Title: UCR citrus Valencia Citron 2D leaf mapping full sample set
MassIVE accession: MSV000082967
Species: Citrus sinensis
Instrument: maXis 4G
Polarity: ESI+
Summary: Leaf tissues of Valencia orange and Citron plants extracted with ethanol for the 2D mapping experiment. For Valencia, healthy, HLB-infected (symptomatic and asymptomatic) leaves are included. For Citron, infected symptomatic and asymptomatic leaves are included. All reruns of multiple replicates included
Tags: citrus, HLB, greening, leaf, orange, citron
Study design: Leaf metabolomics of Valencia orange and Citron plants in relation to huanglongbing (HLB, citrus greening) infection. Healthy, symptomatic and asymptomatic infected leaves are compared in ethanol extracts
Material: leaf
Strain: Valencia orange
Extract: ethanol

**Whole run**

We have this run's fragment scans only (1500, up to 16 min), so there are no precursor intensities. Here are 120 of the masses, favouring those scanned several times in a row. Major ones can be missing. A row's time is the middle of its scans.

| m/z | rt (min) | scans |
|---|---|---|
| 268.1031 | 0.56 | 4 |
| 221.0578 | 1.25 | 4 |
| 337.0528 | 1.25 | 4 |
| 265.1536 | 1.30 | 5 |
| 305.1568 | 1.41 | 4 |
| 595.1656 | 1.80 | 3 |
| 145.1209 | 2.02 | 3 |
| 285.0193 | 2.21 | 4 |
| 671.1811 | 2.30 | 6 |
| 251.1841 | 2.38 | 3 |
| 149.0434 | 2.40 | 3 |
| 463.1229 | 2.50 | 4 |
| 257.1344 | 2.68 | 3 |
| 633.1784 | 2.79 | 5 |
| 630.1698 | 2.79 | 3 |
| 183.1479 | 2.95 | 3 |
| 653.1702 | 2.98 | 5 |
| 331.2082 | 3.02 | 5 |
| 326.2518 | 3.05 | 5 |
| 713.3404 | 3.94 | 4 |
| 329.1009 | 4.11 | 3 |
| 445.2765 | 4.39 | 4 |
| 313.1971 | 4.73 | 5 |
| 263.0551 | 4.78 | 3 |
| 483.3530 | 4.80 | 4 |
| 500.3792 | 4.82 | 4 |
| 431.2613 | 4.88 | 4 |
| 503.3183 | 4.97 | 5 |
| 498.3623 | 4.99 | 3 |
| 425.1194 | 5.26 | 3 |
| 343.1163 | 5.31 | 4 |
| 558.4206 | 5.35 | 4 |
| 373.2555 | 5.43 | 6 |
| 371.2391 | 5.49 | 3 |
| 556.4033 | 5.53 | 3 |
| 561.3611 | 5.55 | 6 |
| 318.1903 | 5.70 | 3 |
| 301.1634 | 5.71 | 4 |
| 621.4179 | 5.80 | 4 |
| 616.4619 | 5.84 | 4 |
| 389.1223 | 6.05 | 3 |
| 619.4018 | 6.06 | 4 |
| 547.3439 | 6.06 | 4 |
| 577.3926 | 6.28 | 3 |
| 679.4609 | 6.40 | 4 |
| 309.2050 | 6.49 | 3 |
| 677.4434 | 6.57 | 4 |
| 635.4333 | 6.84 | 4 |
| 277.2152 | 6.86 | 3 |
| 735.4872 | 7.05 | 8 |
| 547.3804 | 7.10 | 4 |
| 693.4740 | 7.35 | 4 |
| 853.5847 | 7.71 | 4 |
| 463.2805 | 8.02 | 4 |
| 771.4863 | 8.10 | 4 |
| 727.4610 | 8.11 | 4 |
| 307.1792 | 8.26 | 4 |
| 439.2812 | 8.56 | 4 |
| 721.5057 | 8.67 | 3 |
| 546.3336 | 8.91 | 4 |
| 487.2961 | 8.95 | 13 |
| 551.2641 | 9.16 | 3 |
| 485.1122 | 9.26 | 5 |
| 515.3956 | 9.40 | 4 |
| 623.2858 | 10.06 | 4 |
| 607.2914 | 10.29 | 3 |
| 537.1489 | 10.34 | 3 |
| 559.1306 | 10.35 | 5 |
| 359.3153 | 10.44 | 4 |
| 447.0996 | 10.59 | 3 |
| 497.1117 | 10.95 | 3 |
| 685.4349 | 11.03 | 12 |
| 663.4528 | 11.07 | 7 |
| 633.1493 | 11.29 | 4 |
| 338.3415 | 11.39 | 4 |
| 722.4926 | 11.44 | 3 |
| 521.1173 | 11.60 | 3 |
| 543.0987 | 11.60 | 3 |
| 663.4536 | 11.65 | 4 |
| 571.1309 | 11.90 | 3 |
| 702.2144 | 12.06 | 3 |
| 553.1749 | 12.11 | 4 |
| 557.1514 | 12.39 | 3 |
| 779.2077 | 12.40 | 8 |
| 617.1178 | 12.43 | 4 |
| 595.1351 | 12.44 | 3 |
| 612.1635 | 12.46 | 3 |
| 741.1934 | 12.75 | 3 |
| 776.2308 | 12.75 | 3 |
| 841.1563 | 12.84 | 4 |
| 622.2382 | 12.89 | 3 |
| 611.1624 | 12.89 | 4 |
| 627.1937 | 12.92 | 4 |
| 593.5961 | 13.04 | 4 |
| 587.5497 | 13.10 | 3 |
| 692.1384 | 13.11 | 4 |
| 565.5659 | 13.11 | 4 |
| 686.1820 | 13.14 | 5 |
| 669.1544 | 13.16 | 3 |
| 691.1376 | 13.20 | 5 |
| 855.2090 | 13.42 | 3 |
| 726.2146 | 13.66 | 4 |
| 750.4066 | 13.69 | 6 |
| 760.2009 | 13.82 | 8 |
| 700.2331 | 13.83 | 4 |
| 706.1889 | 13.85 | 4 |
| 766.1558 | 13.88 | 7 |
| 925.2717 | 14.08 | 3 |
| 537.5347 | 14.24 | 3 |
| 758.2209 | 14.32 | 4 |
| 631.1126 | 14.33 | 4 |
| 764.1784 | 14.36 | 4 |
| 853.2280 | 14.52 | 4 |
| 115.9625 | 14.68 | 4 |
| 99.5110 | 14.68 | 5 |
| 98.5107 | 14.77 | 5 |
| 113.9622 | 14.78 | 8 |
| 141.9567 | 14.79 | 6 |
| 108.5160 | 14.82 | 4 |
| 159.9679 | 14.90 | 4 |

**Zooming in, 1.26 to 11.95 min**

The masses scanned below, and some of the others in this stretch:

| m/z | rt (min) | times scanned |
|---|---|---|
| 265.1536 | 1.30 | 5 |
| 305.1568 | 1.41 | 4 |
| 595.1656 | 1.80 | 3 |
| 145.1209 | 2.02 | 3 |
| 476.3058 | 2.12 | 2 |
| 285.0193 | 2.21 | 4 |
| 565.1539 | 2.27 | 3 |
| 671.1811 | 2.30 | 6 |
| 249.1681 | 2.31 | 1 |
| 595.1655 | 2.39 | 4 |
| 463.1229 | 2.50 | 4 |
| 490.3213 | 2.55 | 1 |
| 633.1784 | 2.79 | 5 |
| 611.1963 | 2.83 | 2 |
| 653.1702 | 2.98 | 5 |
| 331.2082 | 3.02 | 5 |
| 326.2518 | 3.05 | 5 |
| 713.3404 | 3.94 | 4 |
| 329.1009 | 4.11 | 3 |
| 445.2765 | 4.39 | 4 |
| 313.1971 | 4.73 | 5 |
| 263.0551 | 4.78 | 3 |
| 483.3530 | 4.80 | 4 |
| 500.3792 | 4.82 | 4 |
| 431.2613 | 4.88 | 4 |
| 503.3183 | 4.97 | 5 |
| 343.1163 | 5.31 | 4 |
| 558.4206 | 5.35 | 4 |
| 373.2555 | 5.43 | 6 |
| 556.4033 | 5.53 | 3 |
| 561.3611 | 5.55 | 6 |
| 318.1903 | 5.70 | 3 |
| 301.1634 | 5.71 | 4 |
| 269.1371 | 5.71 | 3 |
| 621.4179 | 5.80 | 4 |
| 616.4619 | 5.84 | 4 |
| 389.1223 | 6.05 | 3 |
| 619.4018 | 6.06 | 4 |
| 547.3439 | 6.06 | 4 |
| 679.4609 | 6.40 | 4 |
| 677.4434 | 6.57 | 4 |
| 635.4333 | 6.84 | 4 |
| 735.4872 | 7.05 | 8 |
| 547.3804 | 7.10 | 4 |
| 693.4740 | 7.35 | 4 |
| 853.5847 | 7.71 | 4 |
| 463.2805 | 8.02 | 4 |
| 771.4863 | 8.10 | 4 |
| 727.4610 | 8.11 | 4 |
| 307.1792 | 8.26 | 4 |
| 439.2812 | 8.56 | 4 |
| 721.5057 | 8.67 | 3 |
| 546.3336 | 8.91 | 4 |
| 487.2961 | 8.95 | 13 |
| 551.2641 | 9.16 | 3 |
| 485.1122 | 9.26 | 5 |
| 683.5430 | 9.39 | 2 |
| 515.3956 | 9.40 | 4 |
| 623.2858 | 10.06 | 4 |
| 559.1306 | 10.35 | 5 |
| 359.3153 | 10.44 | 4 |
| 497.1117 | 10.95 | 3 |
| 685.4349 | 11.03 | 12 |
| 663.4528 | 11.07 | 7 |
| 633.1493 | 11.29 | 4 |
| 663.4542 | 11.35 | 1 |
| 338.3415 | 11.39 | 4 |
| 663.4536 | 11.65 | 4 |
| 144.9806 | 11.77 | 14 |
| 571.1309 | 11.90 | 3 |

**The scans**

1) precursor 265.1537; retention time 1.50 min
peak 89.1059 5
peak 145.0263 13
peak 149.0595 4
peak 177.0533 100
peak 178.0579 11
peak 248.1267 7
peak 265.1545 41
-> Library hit: Feruloylputrescine; C14H20N2O3; [M+H]+; COc1cc(C=CC(=O)NCCCCN)ccc1O. Class: Phenylpropanoids and polyketides > Cinnamic acids and derivatives.
Peak assignments: 265.1545 precursor | 248.1267 C14H18NO3+ (NH3 lost) | 177.0533 C10H9O3+ feruloyl acylium | 149.0595 C9H9O2+ | 89.1059 C4H13N2+

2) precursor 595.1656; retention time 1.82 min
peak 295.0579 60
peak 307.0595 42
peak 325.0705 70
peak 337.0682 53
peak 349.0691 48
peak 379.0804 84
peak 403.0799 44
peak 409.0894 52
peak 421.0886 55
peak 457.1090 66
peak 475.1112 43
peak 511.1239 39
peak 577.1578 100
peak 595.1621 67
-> [M+H]+ of C27H30O15. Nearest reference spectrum Vicenin 2, OC1C(CO)OC(c2c(O)c(C3OC(CO)C(O)C(O)C3O)c(O)c3c(=O)cc(-c4ccc(O)cc4)oc23)C(O)C1O; the fit is partial, so an isomer is as likely. Ambiguous: 5,7-dihydroxy-3-(4-hydroxyphenyl)-6,8-bis[3,4,5-trihydroxy-6-(hydroxymethyl)oxan-2-yl]chromen-4-one (O=c1c(-c2ccc(O)cc2)coc2c(C3OC(CO)C(O)C(O)C3O)c(O)c(C3OC(CO)C(O)C(O)C3O)c(O)c12) fits too. Belongs to Flavonoids.
Peak assignments: 595.1621 precursor | 577.1578 C27H29O14+ (H2O lost) | 511.1239 C26H23O11+ | 457.1090 C23H21O10+ | 337.0682 C19H13O6+ | 325.0705 C18H13O6+ | 307.0595 C18H11O5+ | 295.0579 C17H11O5+

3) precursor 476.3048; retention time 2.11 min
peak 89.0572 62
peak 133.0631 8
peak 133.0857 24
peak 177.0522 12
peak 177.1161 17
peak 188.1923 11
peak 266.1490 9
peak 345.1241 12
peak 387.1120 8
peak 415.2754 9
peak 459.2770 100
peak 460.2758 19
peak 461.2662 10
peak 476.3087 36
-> Best structure, with high confidence: decaethylene glycol, OCCOCCOCCOCCOCCOCCOCCOCCOCCOCCO (C20H42O11, [M+NH4]+). Confidence 0.94.
Chance of each structure for C20H42O11 [M+NH4]+: decaethylene glycol, OCCOCCOCCOCCOCCOCCOCCOCCOCCOCCO, p=0.94 | not listed, p=0.06
Peak assignments: 476.3087 precursor | 460.2758 C19H42NO11+ (CH4 lost) | 459.2770 C20H43O11+ (NH3 lost) | 133.0857 C6H13O3+

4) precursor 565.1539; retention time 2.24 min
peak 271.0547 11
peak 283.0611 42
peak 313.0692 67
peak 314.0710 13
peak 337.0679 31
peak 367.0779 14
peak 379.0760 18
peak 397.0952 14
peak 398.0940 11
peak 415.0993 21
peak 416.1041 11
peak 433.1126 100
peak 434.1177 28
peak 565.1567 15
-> Likely formula C26H28O14 ([M+H]+, ion C26H29O14+). Confidence 0.93.
Chance of each structure for C26H28O14 [M+H]+: O=c1cc(-c2ccc(O)cc2)oc2c(C3OC(CO)C(O)C(O)C3OC3OCC(O)C(O)C3O)c(O)cc(O)c12, p=0.33 | Isovitexin 2''-O-arabinoside, O=c1cc(-c2ccc(O)cc2)oc2cc(O)c(C3OC(CO)C(O)C(O)C3OC3OCC(O)C(O)C3O)c(O)c12, p=0.13 | not listed, p=0.54
Peak assignments: 565.1567 precursor | 433.1126 C21H21O10+ | 415.0993 C21H19O9+ | 397.0952 C14H21O13+ | 367.0779 C20H15O7+ | 337.0679 C19H13O6+ | 313.0692 C17H13O6+ | 283.0611 C16H11O5+

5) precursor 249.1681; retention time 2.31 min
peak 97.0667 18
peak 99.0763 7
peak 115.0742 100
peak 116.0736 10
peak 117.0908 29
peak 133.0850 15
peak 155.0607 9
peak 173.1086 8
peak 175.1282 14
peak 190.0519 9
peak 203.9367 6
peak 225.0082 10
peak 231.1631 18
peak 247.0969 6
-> Likely formula C12H24O5 ([M+H]+, ion C12H25O5+). Confidence 0.84.
Peak assignments: 133.0850 C6H13O3+ | 117.0908 C6H13O2+ | 115.0742 C6H11O2+

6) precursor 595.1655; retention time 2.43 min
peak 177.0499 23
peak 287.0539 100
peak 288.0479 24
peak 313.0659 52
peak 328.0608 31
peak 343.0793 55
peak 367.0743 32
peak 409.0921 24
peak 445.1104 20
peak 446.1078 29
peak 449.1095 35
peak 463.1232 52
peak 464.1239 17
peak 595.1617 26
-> Composition C27H31O15+; not identified further. Confidence 0.99.
Peak assignments: 595.1617 precursor | 463.1232 C22H23O11+ | 449.1095 C21H21O11+ | 445.1104 C22H21O10+ | 343.0793 C18H15O7+ | 288.0479 C11H12O9+• | 287.0539 C15H11O6+

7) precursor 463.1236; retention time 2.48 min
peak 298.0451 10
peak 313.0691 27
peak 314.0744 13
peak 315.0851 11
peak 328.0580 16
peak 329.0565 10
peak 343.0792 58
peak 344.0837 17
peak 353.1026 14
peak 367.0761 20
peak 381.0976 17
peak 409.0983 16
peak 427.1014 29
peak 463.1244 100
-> Composition C22H23O11+; not identified further. Confidence 1.00. Likely class: Flavonoids.
Peak assignments: 463.1244 precursor | 427.1014 C22H19O9+ (2 H2O lost) | 381.0976 C21H17O7+ | 353.1026 C20H17O6+ | 343.0792 C18H15O7+ | 328.0580 C17H12O7+• | 315.0851 C17H15O6+ | 313.0691 C17H13O6+ | 298.0451 C16H10O6+•

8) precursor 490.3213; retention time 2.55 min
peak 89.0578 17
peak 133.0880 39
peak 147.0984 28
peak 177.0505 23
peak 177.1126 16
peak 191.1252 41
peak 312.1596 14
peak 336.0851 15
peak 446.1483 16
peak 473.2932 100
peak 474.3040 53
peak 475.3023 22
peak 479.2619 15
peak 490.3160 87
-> Mass differences fit NH3 to 473.2932.

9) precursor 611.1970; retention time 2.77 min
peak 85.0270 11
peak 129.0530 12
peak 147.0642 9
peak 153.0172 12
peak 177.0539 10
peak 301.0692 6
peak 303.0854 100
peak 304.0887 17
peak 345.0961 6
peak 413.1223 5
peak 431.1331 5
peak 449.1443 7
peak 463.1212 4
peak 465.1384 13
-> [M+H]+, C28H34O15, COc1ccc(C2CC(=O)c3c(O)cc(OC4OC(COC5OC(C)C(O)C(O)C5O)C(O)C(O)C4O)cc3O2)cc1O, Hesperidin [level 2] Ambiguous: 7-[(2-O-alpha-L-Rhamnopyranosyl-beta-D-glucopyranosyl)oxy]-4',5-dihydroxy-3'-methoxyflavanone (COc1cc(C2CC(=O)c3c(O)cc(OC4OC(CO)C(O)C(O)C4OC4OC(C)C(O)C(O)C4O)cc3O2)ccc1O) fits too. Belongs to Flavonoids.
Peak assignments: 465.1384 C22H25O11+ | 449.1443 C22H25O10+ | 431.1331 C22H23O9+ | 413.1223 C22H21O8+ | 345.0961 C18H17O7+ | 303.0854 C16H15O6+ | 177.0539 C10H9O3+ | 153.0172 C7H5O4+ | 147.0642 C6H11O4+ | 85.0270 C4H5O2+

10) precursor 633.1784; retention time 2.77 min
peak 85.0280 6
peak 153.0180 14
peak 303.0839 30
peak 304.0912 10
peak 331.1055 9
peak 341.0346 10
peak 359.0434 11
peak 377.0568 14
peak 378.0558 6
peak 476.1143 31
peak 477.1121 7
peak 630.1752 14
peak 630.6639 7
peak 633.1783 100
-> Appears at about the same time as scan 9, and together they fit one molecule, C28H34O15, as [M+H]+ there and [M+Na]+ here. [M+Na]+ of C28H34O15: Hesperidin, COc1ccc(C2CC(=O)c3c(O)cc(OC4OC(COC5OC(C)C(O)C(O)C5O)C(O)C(O)C4O)cc3O2)cc1O, or an isomer much like it. Confidence 0.92. Likely class: Flavonoids.
Chance of each structure for C28H34O15 [M+Na]+: Hesperidin, COc1ccc(C2CC(=O)c3c(O)cc(OC4OC(COC5OC(C)C(O)C(O)C5O)C(O)C(O)C4O)cc3O2)cc1O, p=0.36 | Clematin, COc1cc(C2CC(=O)c3c(O)cc(OC4OC(COC5OC(C)C(O)C(O)C5O)C(O)C(O)C4O)cc3O2)ccc1O, p=0.11 | Neohesperidin, COc1ccc(C2CC(=O)c3c(O)cc(OC4OC(CO)C(O)C(O)C4OC4OC(C)C(O)C(O)C4O)cc3O2)cc1O, p=0.07 | COc1cc(C2CC(=O)c3c(O)cc(OC4OC(CO)C(O)C(O)C4OC4OC(C)C(O)C(O)C4O)cc3O2)ccc1O, p=0.05 | COc1ccc(C2CC(=O)c3c(O)cc(OC4OC(C(O)C5OC(C)C(O)C(O)C5O)C(O)C(O)C4O)cc3O2)cc1O, p=0.03 | not listed, p=0.38
Peak assignments: 633.1783 precursor | 377.0568 C10H17O15+ | 153.0180 C7H5O4+ | 85.0280 C4H5O2+

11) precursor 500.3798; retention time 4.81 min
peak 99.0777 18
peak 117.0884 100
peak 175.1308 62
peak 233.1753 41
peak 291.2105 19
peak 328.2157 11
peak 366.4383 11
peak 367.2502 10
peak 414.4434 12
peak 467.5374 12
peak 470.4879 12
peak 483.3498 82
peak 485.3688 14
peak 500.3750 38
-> Tentative composition C24H54NO9+. Much of the strong signal is not assigned to this ion.

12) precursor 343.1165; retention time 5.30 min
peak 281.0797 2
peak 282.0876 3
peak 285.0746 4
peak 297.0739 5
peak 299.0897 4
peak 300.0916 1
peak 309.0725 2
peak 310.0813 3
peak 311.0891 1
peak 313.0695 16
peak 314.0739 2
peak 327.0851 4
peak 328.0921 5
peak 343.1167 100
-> Level 2: Scutellarein tetramethyl ether | C19H18O6 | [M+H]+ | COc1ccc(-c2cc(=O)c3c(OC)c(OC)c(OC)cc3o2)cc1. Belongs to Phenylpropanoids and polyketides / Flavonoids.
Peak assignments: 343.1167 precursor | 328.0921 C18H16O6+• | 327.0851 C18H15O6+ (CH4 lost) | 313.0695 C17H13O6+ (C2H6 lost) | 311.0891 C18H15O5+ (CH4O lost) | 310.0813 C18H14O5+• | 309.0725 C18H13O5+ | 299.0897 C17H15O5+ (C2H4O lost) | 297.0739 C17H13O5+ (C2H6O lost) | 285.0746 C16H13O5+ (C3H6O lost) | 282.0876 C17H14O4+• | 281.0797 C17H13O4+ (C2H6O2 lost)

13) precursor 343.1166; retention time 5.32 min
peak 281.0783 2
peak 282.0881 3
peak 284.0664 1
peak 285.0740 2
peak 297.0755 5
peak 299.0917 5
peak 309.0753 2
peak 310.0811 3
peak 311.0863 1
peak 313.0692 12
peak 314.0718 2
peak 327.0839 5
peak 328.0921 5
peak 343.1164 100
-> Level 3: C19H18O6 | [M+H]+ | Scutellarein tetramethyl ether or isomer | COc1ccc(-c2cc(=O)c3c(OC)c(OC)c(OC)cc3o2)cc1 Could also be 7,3',4',5'-tetramethoxyflavone (COc1ccc2c(=O)cc(-c3cc(OC)c(OC)c(OC)c3)oc2c1).
Peak assignments: 343.1164 precursor | 328.0921 C18H16O6+• | 327.0839 C18H15O6+ (CH4 lost) | 313.0692 C17H13O6+ (C2H6 lost) | 310.0811 C18H14O5+• | 309.0753 C18H13O5+ | 299.0917 C17H15O5+ (C2H4O lost) | 297.0755 C17H13O5+ (C2H6O lost) | 285.0740 C16H13O5+ (C3H6O lost) | 282.0881 C17H14O4+• | 281.0783 C17H13O4+ (C2H6O2 lost)

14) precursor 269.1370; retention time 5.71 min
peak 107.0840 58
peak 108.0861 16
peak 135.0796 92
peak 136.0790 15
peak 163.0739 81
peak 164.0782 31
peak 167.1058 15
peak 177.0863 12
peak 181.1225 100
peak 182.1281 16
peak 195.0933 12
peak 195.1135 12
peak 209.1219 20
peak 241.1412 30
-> Composition C14H21O5+; not identified further. Confidence 1.00.
Peak assignments: 241.1412 C13H21O4+ (CO lost) | 181.1225 C11H17O2+ (C3H4O3 lost) | 167.1058 C10H15O2+ | 163.0739 C10H11O2+ | 135.0796 C9H11O+ | 107.0840 C8H11+

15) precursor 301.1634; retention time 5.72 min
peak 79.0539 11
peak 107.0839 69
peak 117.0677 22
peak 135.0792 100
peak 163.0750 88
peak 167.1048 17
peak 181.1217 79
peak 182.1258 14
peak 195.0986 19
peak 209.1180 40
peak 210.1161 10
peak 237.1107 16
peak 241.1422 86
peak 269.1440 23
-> Likely formula C15H24O6 ([M+H]+, ion C15H25O6+). Confidence 0.96.
Peak assignments: 241.1422 C13H21O4+ (C2H4O2 lost) | 237.1107 C13H17O4+ | 209.1180 C12H17O3+ (C3H8O3 lost) | 181.1217 C11H17O2+ | 163.0750 C10H11O2+ | 135.0792 C9H11O+ | 79.0539 C6H7+

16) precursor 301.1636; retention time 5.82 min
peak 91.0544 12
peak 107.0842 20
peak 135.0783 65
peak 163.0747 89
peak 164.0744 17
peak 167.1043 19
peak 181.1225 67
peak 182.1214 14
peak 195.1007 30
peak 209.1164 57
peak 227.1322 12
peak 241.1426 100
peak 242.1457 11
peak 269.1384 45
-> Likely formula C15H24O6 ([M+H]+, ion C15H25O6+). Confidence 0.95.
Peak assignments: 269.1384 C14H21O5+ (CH4O lost) | 241.1426 C13H21O4+ (C2H4O2 lost) | 209.1164 C12H17O3+ (C3H8O3 lost) | 195.1007 C11H15O3+ | 181.1225 C11H17O2+ | 163.0747 C10H11O2+ | 107.0842 C8H11+ | 91.0544 C7H7+

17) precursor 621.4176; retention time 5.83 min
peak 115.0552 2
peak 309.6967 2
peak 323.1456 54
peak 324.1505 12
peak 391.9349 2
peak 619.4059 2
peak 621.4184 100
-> [M+Na]+ of C30H62O11; a weak lead is PPG (10), CC(O)COC(C)COC(C)COC(C)COC(C)COC(C)COC(C)COC(C)COC(C)COC(C)CO or something close to it. This ion alone may not settle the call. Confidence 0.69.

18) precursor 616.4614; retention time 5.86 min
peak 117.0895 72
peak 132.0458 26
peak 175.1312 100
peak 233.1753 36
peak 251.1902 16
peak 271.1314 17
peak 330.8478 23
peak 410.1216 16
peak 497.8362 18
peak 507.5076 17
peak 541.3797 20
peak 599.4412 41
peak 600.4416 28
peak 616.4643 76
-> Comes out with scan 17, and the two masses fit one molecule, C30H62O11, as [M+Na]+ there and [M+NH4]+ here. So this ion is probably C30H66NO11+.
Peak assignments: 616.4643 precursor | 271.1314 C17H19O3+ | 233.1753 C12H25O4+ | 175.1312 C9H19O3+ | 117.0895 C6H13O2+

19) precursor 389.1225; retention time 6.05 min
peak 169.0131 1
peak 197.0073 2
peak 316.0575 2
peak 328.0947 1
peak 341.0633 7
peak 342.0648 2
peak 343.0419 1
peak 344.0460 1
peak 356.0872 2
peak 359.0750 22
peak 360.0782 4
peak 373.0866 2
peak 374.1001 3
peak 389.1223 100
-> [M+H]+ of C20H20O8. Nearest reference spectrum 5-Demethylnobiletin, COc1ccc(-c2cc(=O)c3c(O)c(OC)c(OC)c(OC)c3o2)cc1OC; the fit is partial, so an isomer is as likely.
Peak assignments: 389.1223 precursor | 374.1001 C19H18O8+• | 359.0750 C18H15O8+ (C2H6 lost) | 341.0633 C18H13O7+ | 197.0073 C8H5O6+ | 169.0131 C7H5O5+

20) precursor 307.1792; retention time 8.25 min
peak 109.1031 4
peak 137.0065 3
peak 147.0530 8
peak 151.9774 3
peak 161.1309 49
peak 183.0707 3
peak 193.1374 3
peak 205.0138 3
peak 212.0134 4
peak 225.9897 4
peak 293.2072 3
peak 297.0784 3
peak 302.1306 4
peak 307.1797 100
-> Composition C20H23N2O+; not identified further. Confidence 0.99.
Peak assignments: 307.1797 precursor | 161.1309 C12H17+

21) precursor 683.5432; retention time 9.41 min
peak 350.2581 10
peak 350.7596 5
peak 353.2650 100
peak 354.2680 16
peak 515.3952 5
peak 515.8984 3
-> Composition C38H76NaO8+; not identified further. Confidence 0.99.
Peak assignments: 515.3952 C29H55O7+

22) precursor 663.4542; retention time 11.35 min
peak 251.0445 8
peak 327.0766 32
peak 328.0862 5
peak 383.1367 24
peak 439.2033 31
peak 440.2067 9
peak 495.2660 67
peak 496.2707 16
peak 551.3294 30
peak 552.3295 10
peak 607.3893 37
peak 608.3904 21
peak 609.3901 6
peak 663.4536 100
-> Putatively Tris(2,4-di-tert-butylphenyl)phosphate (C42H63O4P, [M+H]+): CC(C)(C)c1ccc(OP(=O)(Oc2ccc(C(C)(C)C)cc2C(C)(C)C)Oc2ccc(C(C)(C)C)cc2C(C)(C)C)c(C(C)(C)C)c1. Belongs to Organic acids and derivatives / Organic phosphoric acids and derivatives.
Peak assignments: 663.4536 precursor | 607.3893 C38H56O4P+ (C4H8 lost) | 551.3294 C34H48O4P+ | 495.2660 C30H40O4P+ | 439.2033 C26H32O4P+ | 383.1367 C22H24O4P+ | 327.0766 C18H16O4P+

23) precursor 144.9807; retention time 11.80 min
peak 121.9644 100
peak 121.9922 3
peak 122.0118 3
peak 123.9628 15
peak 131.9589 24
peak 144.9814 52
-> Likely inorganic or metal-containing ion. Confidence 0.80.

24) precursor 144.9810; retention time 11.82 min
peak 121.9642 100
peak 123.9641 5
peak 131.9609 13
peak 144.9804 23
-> Likely inorganic or metal-containing ion. Confidence 0.80.

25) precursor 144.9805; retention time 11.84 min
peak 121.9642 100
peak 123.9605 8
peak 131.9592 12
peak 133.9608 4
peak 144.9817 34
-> Likely inorganic or metal-containing ion. Confidence 0.80.

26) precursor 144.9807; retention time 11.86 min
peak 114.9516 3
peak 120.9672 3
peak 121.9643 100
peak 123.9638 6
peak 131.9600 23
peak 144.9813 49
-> Likely inorganic or metal-containing ion. Confidence 0.80.

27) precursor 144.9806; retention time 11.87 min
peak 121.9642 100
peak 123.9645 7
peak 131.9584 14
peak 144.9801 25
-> Likely inorganic or metal-containing ion. Confidence 0.80.

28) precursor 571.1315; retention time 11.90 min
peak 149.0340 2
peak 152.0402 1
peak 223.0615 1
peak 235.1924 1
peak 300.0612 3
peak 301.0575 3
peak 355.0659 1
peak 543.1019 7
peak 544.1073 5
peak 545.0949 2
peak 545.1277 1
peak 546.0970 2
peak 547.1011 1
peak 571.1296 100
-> Mass differences fit C2H4 to 543.1019.

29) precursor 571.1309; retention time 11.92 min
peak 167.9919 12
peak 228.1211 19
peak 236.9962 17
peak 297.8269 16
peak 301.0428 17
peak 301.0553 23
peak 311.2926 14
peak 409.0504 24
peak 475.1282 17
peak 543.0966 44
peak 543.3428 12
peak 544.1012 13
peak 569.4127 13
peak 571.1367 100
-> Mass differences fit C2H4 to 543.0966. Candidate ion formulas, none certain: C28H24N2NaO10+, score 0.11.

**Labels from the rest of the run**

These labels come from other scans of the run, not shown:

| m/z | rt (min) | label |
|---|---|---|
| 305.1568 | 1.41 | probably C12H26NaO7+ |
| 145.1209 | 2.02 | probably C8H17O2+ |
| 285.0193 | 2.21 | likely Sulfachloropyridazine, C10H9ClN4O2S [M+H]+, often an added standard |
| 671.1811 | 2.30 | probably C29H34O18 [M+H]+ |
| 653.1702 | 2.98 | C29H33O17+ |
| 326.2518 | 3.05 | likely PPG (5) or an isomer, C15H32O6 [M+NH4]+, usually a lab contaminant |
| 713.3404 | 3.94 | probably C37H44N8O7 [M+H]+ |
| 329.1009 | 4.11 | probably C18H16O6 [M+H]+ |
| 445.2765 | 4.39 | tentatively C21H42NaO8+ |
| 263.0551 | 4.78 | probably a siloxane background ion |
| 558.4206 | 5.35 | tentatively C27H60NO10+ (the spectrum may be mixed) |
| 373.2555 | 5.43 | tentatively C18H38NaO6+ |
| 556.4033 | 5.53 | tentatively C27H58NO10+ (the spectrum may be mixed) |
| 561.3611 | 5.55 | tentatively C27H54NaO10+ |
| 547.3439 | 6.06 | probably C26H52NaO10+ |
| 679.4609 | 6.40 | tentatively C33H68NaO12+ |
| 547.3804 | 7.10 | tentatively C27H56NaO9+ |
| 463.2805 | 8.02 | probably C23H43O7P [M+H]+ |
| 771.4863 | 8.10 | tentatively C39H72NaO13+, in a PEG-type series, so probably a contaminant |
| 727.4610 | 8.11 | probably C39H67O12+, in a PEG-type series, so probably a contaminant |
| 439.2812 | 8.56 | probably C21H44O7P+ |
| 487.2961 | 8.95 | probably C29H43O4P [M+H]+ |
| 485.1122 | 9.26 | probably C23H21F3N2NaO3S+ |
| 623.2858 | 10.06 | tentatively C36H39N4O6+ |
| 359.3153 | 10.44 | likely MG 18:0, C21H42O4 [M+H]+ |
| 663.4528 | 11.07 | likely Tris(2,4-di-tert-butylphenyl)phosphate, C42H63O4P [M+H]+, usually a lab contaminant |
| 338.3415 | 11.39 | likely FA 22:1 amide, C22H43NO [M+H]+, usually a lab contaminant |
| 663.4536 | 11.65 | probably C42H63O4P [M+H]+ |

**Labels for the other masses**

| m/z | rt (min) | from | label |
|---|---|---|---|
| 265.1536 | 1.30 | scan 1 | putatively Feruloylputrescine, C14H20N2O3 [M+H]+ |
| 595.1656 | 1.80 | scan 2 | tentatively Vicenin 2 or an isomer, C27H30O15 [M+H]+ |
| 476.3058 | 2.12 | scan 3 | decaethylene glycol, C20H42O11 [M+NH4]+, usually a lab contaminant |
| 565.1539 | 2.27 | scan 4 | probably C26H28O14 [M+H]+ |
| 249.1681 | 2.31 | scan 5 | probably C12H24O5 [M+H]+ |
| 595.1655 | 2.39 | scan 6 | C27H31O15+ |
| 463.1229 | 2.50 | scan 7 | C22H23O11+ |
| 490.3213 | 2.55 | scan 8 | unknown |
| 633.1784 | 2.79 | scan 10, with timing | probably [M+Na]+ of the molecule that gives 611.1963 (putatively Hesperidin or an isomer) |
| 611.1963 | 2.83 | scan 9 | putatively Hesperidin or an isomer, C28H34O15 [M+H]+ |
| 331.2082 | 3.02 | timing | probably [M+Na]+ of the molecule that gives 326.2518 (likely PPG (5) or an isomer), usually a lab contaminant |
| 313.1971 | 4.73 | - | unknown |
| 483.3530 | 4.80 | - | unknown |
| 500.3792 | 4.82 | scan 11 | tentatively C24H54NO9+ (the spectrum may be mixed) |
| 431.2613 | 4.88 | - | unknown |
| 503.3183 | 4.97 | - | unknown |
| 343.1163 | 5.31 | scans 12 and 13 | putatively Scutellarein tetramethyl ether, C19H18O6 [M+H]+ |
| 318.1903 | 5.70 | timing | probably [M+NH4]+ of the molecule that gives 301.1634 (C15H24O6) |
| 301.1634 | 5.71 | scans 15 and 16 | probably C15H24O6 [M+H]+ |
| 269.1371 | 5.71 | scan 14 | C14H21O5+ |
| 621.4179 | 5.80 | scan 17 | tentatively PPG (10) or an isomer, C30H62O11 [M+Na]+, usually a lab contaminant |
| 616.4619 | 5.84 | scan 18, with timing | probably [M+NH4]+ of the molecule that gives 621.4179 (tentatively PPG (10) or an isomer), usually a lab contaminant |
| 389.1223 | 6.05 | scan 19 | tentatively 5-Demethylnobiletin or an isomer, C20H20O8 [M+H]+ |
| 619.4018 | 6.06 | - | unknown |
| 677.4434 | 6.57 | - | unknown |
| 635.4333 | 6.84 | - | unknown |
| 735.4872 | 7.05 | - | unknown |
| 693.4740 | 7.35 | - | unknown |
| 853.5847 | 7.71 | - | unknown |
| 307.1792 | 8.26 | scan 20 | C20H23N2O+ |
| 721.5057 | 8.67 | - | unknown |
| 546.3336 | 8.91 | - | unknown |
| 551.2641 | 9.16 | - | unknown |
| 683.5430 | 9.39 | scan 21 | C38H76NaO8+ |
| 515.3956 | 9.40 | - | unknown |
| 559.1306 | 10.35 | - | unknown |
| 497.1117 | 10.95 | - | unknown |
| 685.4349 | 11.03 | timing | probably [M+Na]+ of the molecule that gives 663.4528 (likely Tris(2,4-di-tert-butylphenyl)phosphate), usually a lab contaminant |
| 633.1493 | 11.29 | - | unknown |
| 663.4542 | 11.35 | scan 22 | putatively Tris(2,4-di-tert-butylphenyl)phosphate, C42H63O4P [M+H]+, usually a lab contaminant |
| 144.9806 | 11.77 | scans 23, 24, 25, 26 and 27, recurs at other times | probably an inorganic or metal-containing ion (perhaps background, or a peak's tail) |
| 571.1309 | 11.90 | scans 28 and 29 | unknown |

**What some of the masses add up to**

- At 2.83 min, 2 masses probably come from one molecule, putatively Hesperidin or an isomer (C28H34O15): 611.1963 [M+H]+ and 633.1784 [M+Na]+.
- At 3.05 min, 2 masses probably come from one molecule, likely PPG (5) or an isomer (C15H32O6), usually a lab contaminant: 326.2518 [M+NH4]+ and 331.2082 [M+Na]+.
- At 5.71 min, 2 masses probably come from one molecule, C15H24O6: 301.1634 [M+H]+ and 318.1903 [M+NH4]+.
- At 5.80 min, 2 masses probably come from one molecule, tentatively PPG (10) or an isomer (C30H62O11), usually a lab contaminant: 621.4179 [M+Na]+ and 616.4619 [M+NH4]+.
- At 11.07 min, 2 masses probably come from one molecule, likely Tris(2,4-di-tert-butylphenyl)phosphate (C42H63O4P), usually a lab contaminant: 663.4528 [M+H]+ and 685.4349 [M+Na]+.